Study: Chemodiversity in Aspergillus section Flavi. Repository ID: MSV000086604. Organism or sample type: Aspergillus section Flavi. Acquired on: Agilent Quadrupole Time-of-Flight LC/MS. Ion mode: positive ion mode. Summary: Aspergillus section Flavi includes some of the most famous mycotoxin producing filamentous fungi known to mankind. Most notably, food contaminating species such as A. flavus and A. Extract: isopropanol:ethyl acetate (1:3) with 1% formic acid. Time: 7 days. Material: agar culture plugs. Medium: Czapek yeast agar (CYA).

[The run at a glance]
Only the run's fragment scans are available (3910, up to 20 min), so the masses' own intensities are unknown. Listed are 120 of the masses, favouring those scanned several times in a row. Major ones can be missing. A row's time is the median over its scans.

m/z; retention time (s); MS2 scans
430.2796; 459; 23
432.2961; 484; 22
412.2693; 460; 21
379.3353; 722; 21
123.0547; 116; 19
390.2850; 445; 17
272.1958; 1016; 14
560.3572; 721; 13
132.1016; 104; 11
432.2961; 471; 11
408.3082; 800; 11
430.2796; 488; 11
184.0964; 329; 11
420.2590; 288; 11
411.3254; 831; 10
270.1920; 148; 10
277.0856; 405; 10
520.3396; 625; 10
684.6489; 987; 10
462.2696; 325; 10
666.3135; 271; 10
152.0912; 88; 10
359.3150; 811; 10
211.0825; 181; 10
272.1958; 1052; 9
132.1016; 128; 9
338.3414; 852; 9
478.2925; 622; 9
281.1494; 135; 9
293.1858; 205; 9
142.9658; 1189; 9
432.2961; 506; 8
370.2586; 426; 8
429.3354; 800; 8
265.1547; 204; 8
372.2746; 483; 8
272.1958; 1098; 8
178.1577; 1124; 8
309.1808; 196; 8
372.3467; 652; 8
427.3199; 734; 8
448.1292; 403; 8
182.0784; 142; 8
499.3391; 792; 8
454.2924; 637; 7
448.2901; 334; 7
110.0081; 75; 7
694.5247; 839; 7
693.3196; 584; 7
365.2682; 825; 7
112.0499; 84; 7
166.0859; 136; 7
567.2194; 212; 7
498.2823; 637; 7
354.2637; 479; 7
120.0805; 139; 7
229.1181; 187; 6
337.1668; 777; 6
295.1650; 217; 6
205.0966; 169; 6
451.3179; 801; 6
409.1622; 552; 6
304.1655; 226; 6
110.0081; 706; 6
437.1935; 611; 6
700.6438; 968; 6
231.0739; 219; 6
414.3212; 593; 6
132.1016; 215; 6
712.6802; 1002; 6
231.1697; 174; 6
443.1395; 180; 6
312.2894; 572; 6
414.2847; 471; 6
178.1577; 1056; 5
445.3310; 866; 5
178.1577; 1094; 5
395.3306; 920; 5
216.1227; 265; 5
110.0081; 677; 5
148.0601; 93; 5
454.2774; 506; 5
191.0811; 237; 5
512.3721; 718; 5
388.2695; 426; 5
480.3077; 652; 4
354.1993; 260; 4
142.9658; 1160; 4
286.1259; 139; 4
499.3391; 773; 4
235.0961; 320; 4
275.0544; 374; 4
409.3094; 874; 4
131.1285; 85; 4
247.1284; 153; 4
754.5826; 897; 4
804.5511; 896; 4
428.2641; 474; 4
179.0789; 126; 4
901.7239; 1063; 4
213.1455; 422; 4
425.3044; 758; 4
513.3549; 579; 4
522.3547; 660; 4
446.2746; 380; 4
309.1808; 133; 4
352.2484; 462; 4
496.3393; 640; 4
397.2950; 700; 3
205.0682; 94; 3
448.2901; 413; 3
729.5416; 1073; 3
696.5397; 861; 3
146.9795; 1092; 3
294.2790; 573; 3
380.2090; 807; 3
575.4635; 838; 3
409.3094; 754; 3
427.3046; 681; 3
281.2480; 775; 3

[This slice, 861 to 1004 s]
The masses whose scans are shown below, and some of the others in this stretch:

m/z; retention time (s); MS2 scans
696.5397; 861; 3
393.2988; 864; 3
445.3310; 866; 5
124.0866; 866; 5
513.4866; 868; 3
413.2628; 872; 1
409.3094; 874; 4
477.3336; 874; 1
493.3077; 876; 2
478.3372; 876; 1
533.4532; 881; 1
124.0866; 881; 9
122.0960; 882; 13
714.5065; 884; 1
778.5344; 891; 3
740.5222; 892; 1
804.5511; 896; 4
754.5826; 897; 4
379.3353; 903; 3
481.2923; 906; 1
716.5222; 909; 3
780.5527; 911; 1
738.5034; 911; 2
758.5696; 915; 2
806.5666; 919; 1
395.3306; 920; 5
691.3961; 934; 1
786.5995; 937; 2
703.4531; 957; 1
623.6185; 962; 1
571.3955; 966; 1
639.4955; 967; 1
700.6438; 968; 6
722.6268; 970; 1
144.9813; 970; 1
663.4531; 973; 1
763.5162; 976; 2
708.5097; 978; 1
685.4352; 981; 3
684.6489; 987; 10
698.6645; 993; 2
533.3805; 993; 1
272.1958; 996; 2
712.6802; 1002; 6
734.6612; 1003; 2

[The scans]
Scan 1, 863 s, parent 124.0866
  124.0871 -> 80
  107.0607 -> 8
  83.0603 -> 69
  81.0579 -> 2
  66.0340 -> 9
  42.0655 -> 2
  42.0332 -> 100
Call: Composition C6H10N3+; not identified further.

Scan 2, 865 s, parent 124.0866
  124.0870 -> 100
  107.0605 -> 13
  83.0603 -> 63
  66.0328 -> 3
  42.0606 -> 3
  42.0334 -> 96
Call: Composition C6H10N3+; not identified further.

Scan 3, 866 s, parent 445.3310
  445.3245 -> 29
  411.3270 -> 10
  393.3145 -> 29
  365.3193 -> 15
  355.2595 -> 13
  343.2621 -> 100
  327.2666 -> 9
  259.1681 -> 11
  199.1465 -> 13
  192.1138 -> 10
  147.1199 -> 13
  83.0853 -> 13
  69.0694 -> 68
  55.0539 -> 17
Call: Best ion formula, uncertain: C28H45O4+.
Candidates for C28H44O4 [M+H]+, with the chance of each:
- CC(C)C(C)C=CC(C)C1CCC2C3=CC(O)C45CC(O)CCC4(C)C3(CCC21C)OO5: 22%
- CC(=O)OC1CCC2(C)C(CCC3C4CC5OC6(CCC(C)CO6)C(C)C5C4CCC32)C1: 3%
- other: 75%

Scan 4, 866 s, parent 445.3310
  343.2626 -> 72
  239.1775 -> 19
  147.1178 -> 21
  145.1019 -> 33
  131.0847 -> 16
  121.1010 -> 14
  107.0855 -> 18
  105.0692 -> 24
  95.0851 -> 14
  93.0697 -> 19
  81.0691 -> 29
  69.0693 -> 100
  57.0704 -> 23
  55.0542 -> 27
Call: Likely formula C28H44O4 ([M+H]+, ion C28H45O4+).

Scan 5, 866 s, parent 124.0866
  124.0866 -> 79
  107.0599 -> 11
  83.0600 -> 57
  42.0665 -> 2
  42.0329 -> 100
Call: Composition C6H10N3+; not identified further.

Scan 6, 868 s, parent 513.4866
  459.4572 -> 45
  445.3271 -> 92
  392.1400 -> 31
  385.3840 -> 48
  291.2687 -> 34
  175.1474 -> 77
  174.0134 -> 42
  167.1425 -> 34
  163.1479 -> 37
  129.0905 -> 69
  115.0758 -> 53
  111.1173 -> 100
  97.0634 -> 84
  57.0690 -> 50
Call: Composition C32H65O4+; not identified further.

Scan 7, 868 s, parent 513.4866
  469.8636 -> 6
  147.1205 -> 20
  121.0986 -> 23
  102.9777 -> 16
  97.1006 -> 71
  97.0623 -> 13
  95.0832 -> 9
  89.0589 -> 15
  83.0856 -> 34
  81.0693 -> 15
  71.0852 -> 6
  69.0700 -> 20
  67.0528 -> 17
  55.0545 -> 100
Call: Composition C32H65O4+; not identified further.

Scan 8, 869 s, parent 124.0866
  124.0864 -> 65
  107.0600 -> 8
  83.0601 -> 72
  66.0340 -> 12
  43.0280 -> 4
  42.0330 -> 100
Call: Composition C6H10N3+; not identified further.

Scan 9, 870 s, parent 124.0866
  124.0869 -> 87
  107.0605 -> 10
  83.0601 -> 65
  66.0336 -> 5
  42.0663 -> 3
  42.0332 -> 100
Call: Composition C6H10N3+; not identified further.

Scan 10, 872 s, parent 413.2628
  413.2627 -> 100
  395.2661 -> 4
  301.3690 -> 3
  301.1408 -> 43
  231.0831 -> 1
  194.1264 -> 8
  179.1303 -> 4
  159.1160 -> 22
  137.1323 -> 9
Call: Small ions: 159.1160 C12H15+, 137.1323 C10H17+.

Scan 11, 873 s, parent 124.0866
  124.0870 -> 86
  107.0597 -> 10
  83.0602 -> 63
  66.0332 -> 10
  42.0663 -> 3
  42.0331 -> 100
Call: Composition C6H10N3+; not identified further.

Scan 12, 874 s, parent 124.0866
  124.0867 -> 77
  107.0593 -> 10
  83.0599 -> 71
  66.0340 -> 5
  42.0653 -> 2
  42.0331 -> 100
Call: Composition C6H10N3+; not identified further.

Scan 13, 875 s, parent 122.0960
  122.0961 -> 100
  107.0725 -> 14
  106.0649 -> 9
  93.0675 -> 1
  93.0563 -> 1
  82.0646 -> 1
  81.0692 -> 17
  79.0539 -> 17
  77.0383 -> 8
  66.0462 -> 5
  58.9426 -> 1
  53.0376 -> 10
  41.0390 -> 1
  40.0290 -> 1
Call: Composition C8H12N+; not identified further. Class: Pyridines and derivatives.

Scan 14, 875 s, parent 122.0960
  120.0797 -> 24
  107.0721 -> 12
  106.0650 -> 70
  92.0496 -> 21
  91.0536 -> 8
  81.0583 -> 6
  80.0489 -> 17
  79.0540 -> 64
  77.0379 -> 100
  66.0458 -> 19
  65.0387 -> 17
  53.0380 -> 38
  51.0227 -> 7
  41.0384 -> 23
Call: Likely formula C8H11N ([M+H]+, ion C8H12N+). Class: Pyridines and derivatives.
Candidates for C8H11N [M+H]+, with the chance of each:
- 2,4,6-Trimethylpyridine, Cc1cc(C)nc(C)c1: 28%
- 2,3,6-trimethylpyridine, Cc1ccc(C)c(C)n1: 6%
- 2,3,5-Trimethylpyridine, Cc1cnc(C)c(C)c1: 4%
- other: 62%

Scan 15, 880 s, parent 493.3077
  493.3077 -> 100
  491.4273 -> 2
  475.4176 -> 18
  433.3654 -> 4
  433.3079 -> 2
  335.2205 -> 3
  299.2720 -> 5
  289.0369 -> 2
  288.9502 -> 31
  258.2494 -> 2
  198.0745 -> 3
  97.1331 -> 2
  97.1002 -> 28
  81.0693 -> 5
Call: Small ions: 97.1002 C7H13+, 81.0693 C6H9+.

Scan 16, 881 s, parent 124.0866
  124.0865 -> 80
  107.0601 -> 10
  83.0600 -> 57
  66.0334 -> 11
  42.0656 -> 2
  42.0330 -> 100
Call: Composition C6H10N3+; not identified further.

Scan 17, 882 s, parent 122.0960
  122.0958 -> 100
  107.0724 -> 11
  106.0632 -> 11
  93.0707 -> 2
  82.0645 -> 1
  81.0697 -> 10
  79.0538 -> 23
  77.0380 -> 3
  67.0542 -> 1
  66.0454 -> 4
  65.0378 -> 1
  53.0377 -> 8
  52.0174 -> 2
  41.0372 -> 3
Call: Composition C8H12N+; not identified further. Class: Pyridines and derivatives.

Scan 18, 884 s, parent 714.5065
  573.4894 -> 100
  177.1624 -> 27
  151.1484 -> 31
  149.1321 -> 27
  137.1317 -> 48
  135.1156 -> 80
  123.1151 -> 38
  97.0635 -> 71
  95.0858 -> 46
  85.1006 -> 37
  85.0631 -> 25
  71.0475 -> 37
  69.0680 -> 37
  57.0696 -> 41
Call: [M+H]+ of PE 34:3, C39H72NO8P (rule-based lipid annotation). Only the total of carbons and double bonds is known.

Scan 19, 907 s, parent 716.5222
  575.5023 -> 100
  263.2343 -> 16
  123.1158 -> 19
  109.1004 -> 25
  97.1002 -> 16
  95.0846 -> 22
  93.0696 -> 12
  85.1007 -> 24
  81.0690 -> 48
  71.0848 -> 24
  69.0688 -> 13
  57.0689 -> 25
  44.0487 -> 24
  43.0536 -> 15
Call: [M+H]+ of PE 34:2, C39H74NO8P (rule-based lipid annotation). Sum composition; the individual chains are not resolved.

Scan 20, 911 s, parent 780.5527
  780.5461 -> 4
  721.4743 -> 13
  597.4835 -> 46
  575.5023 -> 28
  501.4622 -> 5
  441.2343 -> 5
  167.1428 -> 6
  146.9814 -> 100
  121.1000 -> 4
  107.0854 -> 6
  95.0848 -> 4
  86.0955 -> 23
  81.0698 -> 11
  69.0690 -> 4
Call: Likely formula C42H80NO8P ([M+Na]+, ion C42H80NNaO8P+). Class: Glycerophospholipids.

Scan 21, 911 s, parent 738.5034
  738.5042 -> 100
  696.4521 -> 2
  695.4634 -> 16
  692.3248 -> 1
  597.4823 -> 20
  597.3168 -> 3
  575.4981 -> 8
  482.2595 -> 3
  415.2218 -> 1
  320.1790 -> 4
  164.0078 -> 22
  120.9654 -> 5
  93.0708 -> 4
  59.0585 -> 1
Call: Elutes with scan 19, and together they fit one molecule, C39H74NO8P, as [M+H]+ there and [M+Na]+ here. So this ion is probably C39H74NNaO8P+.

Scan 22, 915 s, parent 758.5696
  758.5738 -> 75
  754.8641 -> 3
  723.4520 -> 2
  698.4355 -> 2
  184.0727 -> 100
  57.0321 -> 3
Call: Elutes with scan 20, and the two masses fit one molecule, C42H80NO8P, as [M+Na]+ there and [M+H]+ here. phosphatidylcholine; PC 34:2; C42H80NO8P; [M+H]+.

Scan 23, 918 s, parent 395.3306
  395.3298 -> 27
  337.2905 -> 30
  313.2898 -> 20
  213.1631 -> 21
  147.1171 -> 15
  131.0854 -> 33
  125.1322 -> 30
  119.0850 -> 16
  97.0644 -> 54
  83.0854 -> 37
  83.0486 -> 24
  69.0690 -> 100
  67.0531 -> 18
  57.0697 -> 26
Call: Best ion formula, uncertain: C28H43O+.

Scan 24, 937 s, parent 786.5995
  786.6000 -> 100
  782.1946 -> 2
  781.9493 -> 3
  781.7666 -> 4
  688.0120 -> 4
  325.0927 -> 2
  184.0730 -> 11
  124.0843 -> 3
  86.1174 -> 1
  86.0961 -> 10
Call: [M+H]+ of PC 36:2, C44H84NO8P (rule-based lipid annotation).

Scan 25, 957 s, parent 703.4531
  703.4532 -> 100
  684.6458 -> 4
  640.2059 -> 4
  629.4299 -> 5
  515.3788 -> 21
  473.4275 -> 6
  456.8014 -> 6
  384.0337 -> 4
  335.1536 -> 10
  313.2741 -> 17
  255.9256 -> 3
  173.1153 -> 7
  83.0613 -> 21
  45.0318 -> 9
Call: Best ion formula, uncertain: C42H64NaO7+. Another ion of the same compound would help confirm this.

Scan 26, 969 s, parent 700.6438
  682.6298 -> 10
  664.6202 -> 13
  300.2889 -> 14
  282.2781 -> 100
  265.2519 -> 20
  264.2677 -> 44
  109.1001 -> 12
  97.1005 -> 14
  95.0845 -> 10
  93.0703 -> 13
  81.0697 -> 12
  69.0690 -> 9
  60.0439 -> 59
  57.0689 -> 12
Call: Composition C42H86NO6+; not identified further. Class: Sphingolipids.

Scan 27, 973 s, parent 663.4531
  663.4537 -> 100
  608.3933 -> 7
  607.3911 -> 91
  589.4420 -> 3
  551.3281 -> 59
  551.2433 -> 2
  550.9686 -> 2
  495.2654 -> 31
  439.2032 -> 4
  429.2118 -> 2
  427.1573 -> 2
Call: [M+H]+ of C42H63O4P. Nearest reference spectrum Tris(2,4-di-tert-butylphenyl)phosphate, CC(C)(C)c1ccc(OP(=O)(Oc2ccc(C(C)(C)C)cc2C(C)(C)C)Oc2ccc(C(C)(C)C)cc2C(C)(C)C)c(C(C)(C)C)c1; the fit is partial, so an isomer is as likely. Class: Organic acids and derivatives > Organic phosphoric acids and derivatives.

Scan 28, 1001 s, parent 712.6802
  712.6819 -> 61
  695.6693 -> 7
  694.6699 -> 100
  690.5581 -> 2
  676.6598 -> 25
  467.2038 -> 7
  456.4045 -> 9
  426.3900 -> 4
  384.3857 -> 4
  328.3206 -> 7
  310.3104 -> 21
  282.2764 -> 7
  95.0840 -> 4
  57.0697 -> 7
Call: Likely formula C44H89NO5 ([M+H]+, ion C44H90NO5+). Class: Sphingolipids.

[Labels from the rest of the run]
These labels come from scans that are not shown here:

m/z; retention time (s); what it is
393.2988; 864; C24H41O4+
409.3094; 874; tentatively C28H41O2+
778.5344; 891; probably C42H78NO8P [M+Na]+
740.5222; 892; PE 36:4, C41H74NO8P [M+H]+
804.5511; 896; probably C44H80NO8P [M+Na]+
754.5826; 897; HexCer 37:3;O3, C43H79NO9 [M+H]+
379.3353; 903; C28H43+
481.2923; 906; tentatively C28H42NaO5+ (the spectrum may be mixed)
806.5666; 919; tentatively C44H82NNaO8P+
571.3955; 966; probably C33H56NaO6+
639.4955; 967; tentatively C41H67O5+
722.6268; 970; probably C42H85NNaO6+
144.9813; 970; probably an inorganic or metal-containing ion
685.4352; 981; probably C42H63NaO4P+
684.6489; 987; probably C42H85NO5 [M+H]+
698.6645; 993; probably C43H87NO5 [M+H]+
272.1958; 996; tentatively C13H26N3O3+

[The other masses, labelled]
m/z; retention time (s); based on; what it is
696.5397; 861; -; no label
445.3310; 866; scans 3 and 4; probably C28H44O4 [M+H]+
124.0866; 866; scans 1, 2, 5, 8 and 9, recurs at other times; C6H10N3+ (perhaps background, or a peak's tail)
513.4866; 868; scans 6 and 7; probably C32H65O4+
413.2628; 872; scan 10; no label
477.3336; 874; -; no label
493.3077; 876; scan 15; no label
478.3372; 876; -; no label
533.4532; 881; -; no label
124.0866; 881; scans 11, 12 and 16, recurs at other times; C6H10N3+ (perhaps background, or a peak's tail)
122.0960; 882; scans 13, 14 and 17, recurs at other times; probably C8H11N [M+H]+ (perhaps background, or a peak's tail)
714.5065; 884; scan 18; PE 34:3, C39H72NO8P [M+H]+
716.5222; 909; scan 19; PE 34:2, C39H74NO8P [M+H]+
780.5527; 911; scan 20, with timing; probably [M+Na]+ of the molecule that gives 758.5696 (PC 34:2)
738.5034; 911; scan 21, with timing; probably [M+Na]+ of the molecule that gives 716.5222 (PE 34:2)
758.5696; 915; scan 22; PC 34:2, C42H80NO8P [M+H]+
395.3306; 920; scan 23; tentatively C28H43O+
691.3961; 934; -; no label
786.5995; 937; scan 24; PC 36:2, C44H84NO8P [M+H]+
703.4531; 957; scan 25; tentatively C42H64NaO7+
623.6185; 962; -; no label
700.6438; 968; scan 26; C42H86NO6+
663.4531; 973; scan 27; tentatively Tris(2,4-di-tert-butylphenyl)phosphate or an isomer, C42H63O4P [M+H]+, usually a lab contaminant
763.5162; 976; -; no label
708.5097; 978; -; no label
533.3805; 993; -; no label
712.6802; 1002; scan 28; probably C44H89NO5 [M+H]+
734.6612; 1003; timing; probably [M+Na]+ of the molecule that gives 712.6802 (C44H89NO5)

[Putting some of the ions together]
- At 909 s, 2 masses probably come from one molecule, PE 34:2 (C39H74NO8P): 716.5222 [M+H]+ and 738.5034 [M+Na]+.
- At 915 s, 2 masses probably come from one molecule, PC 34:2 (C42H80NO8P): 758.5696 [M+H]+ and 780.5527 [M+Na]+.
- At 1002 s, 2 masses probably come from one molecule, C44H89NO5: 712.6802 [M+H]+ and 734.6612 [M+Na]+.